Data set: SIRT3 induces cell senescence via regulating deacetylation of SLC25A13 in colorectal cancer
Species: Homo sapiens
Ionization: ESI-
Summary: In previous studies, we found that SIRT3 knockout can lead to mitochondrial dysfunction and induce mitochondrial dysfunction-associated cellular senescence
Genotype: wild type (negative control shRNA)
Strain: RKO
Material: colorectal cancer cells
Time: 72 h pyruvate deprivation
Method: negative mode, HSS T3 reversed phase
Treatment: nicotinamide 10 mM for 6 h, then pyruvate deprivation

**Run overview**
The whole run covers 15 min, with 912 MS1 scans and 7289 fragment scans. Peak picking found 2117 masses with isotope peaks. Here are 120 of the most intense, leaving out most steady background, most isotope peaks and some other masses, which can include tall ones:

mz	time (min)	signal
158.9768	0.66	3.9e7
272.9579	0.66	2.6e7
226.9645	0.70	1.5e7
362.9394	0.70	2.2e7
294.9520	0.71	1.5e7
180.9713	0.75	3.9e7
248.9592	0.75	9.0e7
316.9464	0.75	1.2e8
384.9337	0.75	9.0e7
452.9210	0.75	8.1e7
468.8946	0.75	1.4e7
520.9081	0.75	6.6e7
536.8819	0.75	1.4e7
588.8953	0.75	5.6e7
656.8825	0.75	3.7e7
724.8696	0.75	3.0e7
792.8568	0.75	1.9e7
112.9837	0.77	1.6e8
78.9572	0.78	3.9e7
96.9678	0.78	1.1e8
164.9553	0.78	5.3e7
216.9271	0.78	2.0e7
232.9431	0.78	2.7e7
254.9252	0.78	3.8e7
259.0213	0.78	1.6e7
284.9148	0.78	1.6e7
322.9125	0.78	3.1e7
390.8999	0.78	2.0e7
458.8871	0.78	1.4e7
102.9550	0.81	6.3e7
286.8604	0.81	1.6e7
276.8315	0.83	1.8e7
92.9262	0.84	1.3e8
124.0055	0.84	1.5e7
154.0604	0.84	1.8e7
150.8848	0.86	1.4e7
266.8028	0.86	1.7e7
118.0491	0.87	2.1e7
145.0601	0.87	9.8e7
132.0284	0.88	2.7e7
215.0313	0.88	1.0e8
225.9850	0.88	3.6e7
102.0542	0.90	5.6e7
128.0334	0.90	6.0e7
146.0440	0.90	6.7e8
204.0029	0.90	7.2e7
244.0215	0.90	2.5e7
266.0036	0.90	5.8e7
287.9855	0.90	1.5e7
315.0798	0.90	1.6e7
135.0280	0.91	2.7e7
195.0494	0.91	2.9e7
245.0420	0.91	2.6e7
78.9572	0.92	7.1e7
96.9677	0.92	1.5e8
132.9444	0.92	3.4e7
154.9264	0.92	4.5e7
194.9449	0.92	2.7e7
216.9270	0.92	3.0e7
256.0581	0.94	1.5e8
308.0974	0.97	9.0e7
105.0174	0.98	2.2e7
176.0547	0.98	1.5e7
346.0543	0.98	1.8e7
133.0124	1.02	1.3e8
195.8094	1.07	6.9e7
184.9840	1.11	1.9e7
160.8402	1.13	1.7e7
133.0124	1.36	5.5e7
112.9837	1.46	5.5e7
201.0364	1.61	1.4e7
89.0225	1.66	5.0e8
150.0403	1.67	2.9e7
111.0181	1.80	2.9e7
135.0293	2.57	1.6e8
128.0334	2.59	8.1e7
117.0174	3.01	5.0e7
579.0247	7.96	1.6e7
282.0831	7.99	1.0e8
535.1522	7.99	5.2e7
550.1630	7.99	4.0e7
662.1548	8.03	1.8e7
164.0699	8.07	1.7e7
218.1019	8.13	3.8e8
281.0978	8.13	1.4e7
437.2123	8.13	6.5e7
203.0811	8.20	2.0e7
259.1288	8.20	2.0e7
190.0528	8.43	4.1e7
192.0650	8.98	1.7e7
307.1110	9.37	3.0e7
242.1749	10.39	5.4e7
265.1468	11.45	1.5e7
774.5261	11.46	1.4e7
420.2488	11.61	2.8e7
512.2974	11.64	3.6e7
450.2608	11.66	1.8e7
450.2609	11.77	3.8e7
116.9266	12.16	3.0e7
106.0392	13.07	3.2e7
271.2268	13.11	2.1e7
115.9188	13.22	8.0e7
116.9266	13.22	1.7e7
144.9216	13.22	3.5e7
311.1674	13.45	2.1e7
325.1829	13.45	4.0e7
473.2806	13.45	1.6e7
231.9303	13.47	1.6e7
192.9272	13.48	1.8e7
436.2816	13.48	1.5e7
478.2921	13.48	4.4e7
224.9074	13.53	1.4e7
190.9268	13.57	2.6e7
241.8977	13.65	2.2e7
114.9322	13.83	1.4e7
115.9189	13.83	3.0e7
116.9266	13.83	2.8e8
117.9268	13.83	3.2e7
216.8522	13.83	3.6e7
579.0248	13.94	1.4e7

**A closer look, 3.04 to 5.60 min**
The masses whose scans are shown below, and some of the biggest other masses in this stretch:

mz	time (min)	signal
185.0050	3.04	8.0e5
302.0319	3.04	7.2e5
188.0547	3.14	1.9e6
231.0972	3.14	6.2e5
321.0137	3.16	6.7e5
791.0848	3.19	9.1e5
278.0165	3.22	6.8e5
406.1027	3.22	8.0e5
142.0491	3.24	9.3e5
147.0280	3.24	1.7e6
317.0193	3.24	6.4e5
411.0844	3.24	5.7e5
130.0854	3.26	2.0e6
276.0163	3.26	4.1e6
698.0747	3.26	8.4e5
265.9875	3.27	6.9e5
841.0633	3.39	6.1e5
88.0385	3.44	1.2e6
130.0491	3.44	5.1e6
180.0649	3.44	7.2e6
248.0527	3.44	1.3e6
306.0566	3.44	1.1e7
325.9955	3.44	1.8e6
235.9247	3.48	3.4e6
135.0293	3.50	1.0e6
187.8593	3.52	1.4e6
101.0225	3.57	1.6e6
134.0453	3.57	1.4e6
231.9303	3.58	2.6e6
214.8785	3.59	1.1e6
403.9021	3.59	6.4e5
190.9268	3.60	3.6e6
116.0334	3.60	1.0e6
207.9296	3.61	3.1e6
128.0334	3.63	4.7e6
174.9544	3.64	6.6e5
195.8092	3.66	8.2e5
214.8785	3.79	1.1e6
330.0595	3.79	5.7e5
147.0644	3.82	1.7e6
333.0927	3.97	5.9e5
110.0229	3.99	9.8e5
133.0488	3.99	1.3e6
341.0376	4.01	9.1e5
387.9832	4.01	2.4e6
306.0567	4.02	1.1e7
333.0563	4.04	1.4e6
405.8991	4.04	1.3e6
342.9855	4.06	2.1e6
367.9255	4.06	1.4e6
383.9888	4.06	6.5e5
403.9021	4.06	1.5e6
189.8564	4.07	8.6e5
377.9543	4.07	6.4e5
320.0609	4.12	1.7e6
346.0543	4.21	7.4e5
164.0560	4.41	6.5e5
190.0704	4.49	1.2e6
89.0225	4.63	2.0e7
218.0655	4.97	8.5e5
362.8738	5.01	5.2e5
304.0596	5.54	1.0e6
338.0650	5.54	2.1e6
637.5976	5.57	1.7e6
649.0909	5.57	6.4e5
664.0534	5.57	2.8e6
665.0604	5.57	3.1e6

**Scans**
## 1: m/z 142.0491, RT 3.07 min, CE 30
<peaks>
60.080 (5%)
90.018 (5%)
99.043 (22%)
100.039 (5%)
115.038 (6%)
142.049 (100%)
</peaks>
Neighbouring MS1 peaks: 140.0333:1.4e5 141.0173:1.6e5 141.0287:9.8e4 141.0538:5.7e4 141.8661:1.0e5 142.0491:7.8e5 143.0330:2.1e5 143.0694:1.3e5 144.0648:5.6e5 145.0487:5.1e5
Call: Mass differences fit HCN to 115.038, C2H2O to 100.039, HNCO to 99.043. Formula: undetermined. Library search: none.

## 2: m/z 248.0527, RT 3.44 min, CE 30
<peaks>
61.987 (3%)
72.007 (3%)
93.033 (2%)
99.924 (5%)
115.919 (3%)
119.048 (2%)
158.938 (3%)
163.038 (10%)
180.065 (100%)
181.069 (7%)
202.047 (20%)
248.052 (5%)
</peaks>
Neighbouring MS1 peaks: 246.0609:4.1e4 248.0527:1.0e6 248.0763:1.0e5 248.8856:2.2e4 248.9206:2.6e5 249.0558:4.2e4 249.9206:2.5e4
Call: Ion formula C10H11NNaO5-; adduct and structure open. Confidence 0.92. Likely class: Carboxylic acids and derivatives. This ion alone may not settle the call.
Annotated peaks:
163.038: C9H7O3- (loss of CH4NNaO2)
180.065: C9H10NO3- (loss of CHNaO2)
202.047: C9H9NNaO3- (loss of CH2O2)
248.052: precursor

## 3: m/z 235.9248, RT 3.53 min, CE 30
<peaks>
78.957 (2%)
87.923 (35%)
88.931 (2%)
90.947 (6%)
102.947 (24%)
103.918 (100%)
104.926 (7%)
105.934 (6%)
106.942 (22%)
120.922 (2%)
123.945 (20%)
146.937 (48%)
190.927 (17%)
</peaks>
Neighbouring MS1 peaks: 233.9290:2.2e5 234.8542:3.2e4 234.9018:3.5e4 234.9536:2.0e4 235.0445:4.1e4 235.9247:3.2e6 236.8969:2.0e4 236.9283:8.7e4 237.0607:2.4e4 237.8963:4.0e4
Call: Reads as inorganic or metal-containing ion. Confidence 0.80.

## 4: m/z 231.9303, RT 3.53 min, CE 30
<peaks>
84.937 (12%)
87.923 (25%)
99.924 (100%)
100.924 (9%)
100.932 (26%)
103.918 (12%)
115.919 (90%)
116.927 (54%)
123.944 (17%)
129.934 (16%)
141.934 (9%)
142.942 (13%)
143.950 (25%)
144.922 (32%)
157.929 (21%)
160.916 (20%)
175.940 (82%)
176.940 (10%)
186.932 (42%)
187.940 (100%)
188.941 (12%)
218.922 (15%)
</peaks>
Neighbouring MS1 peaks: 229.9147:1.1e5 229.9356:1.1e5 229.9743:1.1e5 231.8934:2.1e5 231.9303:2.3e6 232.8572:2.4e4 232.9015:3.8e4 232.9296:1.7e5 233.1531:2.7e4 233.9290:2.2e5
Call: Reads as inorganic or metal-containing ion. Confidence 0.80.

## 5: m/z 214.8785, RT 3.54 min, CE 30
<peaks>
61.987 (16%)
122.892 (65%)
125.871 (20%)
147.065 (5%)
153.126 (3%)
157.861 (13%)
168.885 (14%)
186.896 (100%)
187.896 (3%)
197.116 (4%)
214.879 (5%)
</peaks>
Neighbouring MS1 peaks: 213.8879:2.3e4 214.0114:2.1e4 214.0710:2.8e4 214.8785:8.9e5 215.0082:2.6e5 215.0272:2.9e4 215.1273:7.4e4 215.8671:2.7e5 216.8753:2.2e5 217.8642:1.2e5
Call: Reads as inorganic or metal-containing ion. Confidence 0.80.

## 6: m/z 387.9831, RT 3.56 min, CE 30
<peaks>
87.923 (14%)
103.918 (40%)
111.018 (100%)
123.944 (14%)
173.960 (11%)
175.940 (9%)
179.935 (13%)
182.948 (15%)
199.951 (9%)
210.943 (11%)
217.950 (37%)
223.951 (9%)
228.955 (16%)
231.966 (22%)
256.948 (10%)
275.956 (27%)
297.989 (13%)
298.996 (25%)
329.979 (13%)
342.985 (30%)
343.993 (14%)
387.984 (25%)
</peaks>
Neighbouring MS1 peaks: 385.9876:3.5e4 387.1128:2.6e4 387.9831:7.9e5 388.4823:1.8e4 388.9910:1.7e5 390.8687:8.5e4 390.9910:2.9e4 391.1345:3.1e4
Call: Reads as inorganic or metal-containing ion. Confidence 0.80.

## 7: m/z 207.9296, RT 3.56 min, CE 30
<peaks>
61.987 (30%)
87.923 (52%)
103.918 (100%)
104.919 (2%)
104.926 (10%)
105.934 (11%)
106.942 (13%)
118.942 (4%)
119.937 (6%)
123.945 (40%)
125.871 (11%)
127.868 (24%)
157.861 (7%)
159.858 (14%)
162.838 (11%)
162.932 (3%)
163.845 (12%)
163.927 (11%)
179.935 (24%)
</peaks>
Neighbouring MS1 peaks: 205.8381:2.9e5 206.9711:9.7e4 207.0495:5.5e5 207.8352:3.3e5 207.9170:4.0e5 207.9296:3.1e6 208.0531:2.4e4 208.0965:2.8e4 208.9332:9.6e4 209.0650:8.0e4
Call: Reads as inorganic or metal-containing ion. Confidence 0.80.

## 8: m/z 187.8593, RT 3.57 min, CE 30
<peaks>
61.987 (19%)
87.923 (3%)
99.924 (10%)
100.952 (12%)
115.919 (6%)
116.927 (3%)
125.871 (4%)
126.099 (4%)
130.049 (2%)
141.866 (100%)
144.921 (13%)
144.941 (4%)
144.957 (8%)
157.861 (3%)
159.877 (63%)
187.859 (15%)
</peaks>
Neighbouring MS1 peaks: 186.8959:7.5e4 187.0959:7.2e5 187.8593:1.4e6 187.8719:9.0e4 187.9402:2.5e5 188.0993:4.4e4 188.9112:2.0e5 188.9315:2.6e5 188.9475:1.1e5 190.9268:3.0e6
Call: Reads as inorganic or metal-containing ion. Confidence 0.80.

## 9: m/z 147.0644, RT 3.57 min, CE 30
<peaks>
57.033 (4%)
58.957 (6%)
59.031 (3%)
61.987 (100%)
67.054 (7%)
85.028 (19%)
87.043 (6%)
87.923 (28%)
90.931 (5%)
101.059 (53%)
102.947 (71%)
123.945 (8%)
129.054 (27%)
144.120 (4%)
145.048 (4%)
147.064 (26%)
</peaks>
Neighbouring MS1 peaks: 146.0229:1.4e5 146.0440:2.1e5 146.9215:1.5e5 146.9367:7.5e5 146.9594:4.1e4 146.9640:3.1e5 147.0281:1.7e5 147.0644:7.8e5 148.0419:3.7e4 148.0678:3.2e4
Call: Mass differences fit CH2O2 to 101.059. Formula: undetermined. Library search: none. The spectrum may be mixed.

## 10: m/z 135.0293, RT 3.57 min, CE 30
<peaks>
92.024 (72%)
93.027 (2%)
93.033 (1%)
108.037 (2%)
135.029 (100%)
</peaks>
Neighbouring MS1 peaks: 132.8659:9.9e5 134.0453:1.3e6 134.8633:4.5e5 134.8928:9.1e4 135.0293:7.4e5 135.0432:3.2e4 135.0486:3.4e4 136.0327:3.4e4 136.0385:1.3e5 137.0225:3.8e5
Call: Best ion formula, uncertain: C4H7O5-. This scan alone may not settle the call.

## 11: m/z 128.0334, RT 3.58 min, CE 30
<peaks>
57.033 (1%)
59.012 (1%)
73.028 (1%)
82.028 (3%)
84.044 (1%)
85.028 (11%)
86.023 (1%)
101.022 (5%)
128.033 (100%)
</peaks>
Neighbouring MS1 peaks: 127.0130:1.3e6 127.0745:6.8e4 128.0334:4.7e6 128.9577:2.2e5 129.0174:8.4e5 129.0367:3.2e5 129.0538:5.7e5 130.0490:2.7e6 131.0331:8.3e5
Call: Mass differences fit HCN to 101.022, HNCO to 85.028, CO2 to 84.044, CH2O2 to 82.028. Formula: undetermined. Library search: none.

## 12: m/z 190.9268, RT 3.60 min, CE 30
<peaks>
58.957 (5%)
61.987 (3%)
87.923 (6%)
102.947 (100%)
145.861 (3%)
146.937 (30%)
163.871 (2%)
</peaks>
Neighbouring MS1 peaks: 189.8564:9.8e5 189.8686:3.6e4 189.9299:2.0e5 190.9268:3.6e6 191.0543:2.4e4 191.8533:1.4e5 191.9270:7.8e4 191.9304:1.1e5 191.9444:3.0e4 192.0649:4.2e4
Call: Reads as inorganic or metal-containing ion. Confidence 0.80.

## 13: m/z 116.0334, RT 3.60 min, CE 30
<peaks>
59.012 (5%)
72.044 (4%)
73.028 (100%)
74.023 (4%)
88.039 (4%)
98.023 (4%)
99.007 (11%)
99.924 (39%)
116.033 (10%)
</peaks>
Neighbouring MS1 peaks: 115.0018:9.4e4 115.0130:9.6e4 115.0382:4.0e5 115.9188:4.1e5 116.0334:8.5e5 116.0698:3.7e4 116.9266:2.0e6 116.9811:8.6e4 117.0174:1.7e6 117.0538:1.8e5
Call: Mass differences fit NH3 to 99.007, HNCO to 73.028. Formula: undetermined. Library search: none.

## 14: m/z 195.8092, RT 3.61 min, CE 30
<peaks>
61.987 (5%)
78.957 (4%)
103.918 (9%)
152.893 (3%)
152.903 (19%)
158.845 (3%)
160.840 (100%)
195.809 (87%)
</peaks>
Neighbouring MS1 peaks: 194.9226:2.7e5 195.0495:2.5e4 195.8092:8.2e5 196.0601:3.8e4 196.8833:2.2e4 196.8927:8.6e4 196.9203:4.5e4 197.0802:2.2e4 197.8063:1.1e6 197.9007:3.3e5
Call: Reads as inorganic or metal-containing ion. Confidence 0.80.

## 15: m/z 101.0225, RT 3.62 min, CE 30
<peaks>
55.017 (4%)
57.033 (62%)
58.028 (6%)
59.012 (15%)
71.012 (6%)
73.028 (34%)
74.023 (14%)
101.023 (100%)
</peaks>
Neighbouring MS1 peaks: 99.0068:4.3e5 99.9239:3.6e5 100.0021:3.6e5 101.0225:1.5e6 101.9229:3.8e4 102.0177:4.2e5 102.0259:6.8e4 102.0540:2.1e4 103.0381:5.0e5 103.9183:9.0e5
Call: Mass differences fit CO to 73.028, CH2O to 71.012, C2H2O to 59.012, CO2 to 57.033. Formula: undetermined. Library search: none.

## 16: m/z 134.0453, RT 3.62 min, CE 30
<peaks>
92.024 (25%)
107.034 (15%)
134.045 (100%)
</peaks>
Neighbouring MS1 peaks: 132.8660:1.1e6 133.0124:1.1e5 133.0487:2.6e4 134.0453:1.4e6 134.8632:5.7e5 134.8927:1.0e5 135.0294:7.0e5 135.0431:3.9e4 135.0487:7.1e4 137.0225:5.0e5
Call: Best ion formula, uncertain: C4H8NO4-. This scan alone may not settle the call.

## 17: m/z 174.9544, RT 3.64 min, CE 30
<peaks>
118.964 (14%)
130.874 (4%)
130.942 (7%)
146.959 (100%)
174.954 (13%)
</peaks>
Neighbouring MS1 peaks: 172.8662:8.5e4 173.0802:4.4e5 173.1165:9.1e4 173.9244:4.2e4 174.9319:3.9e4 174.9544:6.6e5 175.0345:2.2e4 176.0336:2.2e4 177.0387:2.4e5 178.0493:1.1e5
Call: Likely calcium adduct ion: CaC3H3O6-. Confidence 0.89.

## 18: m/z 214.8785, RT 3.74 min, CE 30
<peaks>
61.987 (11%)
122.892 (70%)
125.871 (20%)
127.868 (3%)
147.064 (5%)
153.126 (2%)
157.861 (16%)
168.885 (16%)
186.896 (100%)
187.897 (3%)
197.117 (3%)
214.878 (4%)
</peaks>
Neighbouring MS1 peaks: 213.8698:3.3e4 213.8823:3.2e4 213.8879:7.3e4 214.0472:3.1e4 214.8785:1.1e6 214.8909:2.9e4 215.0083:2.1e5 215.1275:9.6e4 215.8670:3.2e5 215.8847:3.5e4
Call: Reads as inorganic or metal-containing ion. Confidence 0.80.

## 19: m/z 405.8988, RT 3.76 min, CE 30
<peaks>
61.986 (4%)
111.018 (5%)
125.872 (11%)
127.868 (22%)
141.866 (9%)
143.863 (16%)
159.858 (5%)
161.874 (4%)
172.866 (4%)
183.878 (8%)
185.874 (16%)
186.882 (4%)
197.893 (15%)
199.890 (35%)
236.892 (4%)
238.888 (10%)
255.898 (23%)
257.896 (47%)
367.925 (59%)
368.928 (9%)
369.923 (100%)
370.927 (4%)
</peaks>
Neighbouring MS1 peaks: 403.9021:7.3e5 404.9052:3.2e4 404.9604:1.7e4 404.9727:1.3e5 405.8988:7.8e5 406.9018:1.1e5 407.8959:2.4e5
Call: Reads as inorganic or metal-containing ion. Confidence 0.80.

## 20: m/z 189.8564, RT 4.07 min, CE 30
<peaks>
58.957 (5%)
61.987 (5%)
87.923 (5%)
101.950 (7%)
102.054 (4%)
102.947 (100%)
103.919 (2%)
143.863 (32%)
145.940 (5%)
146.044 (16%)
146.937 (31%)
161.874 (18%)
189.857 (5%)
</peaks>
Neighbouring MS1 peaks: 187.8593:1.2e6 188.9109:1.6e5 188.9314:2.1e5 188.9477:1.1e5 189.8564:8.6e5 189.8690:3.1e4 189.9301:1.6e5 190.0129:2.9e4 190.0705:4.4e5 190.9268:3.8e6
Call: Reads as inorganic or metal-containing ion. Confidence 0.80.

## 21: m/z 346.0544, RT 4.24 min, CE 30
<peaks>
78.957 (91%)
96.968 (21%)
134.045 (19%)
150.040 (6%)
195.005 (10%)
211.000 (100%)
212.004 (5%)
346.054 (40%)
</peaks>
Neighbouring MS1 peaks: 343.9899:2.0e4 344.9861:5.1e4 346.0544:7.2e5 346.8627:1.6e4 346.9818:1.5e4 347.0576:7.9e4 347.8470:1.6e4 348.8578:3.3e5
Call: 3'-AMP, Nc1ncnc2c1ncn2C1OC(CO)C(OP(=O)(O)O)C1O or a close isomer (C10H14N5O7P, [M-H]-). Confidence 0.95. Likely class: Purine nucleotides.
Annotated peaks:
134.045: C4H8NO4-
195.005: C5H8O6P-
211.000: C5H8O7P-
346.054: precursor

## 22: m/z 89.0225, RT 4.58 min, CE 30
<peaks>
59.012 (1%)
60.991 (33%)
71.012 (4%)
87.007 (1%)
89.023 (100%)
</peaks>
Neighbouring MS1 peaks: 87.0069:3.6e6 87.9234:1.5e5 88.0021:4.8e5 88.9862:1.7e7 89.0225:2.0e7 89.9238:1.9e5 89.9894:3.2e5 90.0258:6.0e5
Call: Mass differences fit H2O to 71.012, C2H4 to 60.991. Formula: undetermined. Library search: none.

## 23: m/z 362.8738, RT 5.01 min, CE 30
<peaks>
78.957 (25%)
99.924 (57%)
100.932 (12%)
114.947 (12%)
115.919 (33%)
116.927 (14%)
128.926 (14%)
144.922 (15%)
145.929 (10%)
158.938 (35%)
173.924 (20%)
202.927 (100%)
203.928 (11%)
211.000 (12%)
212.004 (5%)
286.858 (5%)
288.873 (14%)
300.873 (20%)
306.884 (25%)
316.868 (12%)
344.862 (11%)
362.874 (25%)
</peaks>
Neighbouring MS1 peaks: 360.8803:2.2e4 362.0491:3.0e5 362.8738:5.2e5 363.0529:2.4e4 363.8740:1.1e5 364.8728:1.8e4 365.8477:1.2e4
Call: Reads as inorganic or metal-containing ion. Confidence 0.80.

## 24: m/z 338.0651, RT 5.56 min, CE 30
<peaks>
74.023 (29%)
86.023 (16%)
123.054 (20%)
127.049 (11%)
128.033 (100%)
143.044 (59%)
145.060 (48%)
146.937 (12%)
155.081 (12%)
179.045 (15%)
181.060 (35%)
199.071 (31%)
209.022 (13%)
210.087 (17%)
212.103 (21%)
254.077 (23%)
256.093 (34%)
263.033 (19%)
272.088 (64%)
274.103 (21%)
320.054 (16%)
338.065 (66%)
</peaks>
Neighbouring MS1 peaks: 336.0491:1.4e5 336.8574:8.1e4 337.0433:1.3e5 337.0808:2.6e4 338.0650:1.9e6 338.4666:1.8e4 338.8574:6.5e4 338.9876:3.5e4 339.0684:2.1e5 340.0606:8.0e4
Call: Likely formula C10H17N3O8S ([M-H]-, ion C10H16N3O8S-). Confidence 0.95. Likely class: Carboxylic acids and derivatives.
Annotated peaks:
127.049: C5H7N2O2-
128.033: C5H6NO3-
143.044: C5H7N2O3-
145.060: C5H9N2O3-
155.081: C7H11N2O2-
179.045: C8H7N2O3-
181.060: C8H9N2O3-
199.071: C8H11N2O4-
209.022: C5H9N2O5S-
210.087: C9H12N3O3-
212.103: C9H14N3O3-
254.077: C10H12N3O5-
256.093: C10H14N3O5- (loss of H2O3S)
263.033: C8H11N2O6S- (loss of C2H5NO2)
272.088: C10H14N3O6- (loss of H2O2S)
274.103: C10H16N3O6- (loss of O2S)
320.054: C10H14N3O7S- (loss of H2O)
338.065: precursor
Structure candidates for C10H17N3O8S [M-H]-, most likely first:
NC(CCC(=O)NC(CS(=O)O)C(=O)NCC(=O)O)C(=O)O, p=0.57
none of these, p=0.43

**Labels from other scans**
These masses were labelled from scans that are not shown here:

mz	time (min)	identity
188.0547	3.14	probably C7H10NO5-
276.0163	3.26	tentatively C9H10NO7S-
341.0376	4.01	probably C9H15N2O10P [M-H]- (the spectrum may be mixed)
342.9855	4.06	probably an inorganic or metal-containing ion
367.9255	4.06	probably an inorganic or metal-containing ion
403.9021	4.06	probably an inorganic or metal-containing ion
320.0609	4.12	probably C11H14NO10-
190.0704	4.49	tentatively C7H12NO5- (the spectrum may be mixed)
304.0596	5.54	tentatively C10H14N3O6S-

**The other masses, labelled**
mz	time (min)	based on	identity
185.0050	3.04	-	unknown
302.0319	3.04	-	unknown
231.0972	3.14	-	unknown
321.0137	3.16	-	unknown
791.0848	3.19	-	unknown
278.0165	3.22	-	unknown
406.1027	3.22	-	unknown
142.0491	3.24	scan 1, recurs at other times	unknown (perhaps background, or a peak's tail)
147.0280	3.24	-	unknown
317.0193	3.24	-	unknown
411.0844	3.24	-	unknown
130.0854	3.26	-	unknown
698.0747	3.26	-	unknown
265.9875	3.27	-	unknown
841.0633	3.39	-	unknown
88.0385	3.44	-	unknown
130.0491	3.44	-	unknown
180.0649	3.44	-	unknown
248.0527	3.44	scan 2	probably C10H11NNaO5-
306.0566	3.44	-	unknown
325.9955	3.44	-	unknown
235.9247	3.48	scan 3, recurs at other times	probably an inorganic or metal-containing ion (perhaps background, or a peak's tail)
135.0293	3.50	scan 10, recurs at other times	tentatively C4H7O5- (perhaps background, or a peak's tail)
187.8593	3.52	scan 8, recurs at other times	probably an inorganic or metal-containing ion (perhaps background, or a peak's tail)
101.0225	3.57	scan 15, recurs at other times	unknown (perhaps background, or a peak's tail)
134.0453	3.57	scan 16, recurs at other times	tentatively C4H8NO4- (perhaps background, or a peak's tail)
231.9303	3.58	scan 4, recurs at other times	probably an inorganic or metal-containing ion (perhaps background, or a peak's tail)
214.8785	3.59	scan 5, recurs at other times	probably an inorganic or metal-containing ion (perhaps background, or a peak's tail)
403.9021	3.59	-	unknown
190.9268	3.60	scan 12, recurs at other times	probably an inorganic or metal-containing ion (perhaps background, or a peak's tail)
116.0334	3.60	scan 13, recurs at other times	unknown (perhaps background, or a peak's tail)
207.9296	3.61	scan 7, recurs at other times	probably an inorganic or metal-containing ion (perhaps background, or a peak's tail)
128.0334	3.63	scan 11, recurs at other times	unknown (perhaps background, or a peak's tail)
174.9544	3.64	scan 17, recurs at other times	probably a calcium adduct ion (perhaps background, or a peak's tail)
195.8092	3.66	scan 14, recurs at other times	probably an inorganic or metal-containing ion (perhaps background, or a peak's tail)
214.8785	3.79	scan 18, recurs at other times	probably an inorganic or metal-containing ion (perhaps background, or a peak's tail)
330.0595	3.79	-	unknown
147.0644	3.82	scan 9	unknown
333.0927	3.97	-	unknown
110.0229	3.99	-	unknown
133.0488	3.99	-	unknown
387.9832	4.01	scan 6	probably an inorganic or metal-containing ion
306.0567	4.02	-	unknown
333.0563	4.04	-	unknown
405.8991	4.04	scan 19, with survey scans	probably an isotope peak of 403.9021
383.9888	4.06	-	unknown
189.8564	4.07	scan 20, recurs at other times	probably an inorganic or metal-containing ion (perhaps background, or a peak's tail)
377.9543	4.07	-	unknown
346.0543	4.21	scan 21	3'-AMP or an isomer, C10H14N5O7P [M-H]-
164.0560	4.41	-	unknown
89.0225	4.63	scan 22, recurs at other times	unknown (perhaps background, or a peak's tail)
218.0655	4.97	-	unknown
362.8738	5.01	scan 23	probably an inorganic or metal-containing ion
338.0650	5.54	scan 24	probably C10H17N3O8S [M-H]-
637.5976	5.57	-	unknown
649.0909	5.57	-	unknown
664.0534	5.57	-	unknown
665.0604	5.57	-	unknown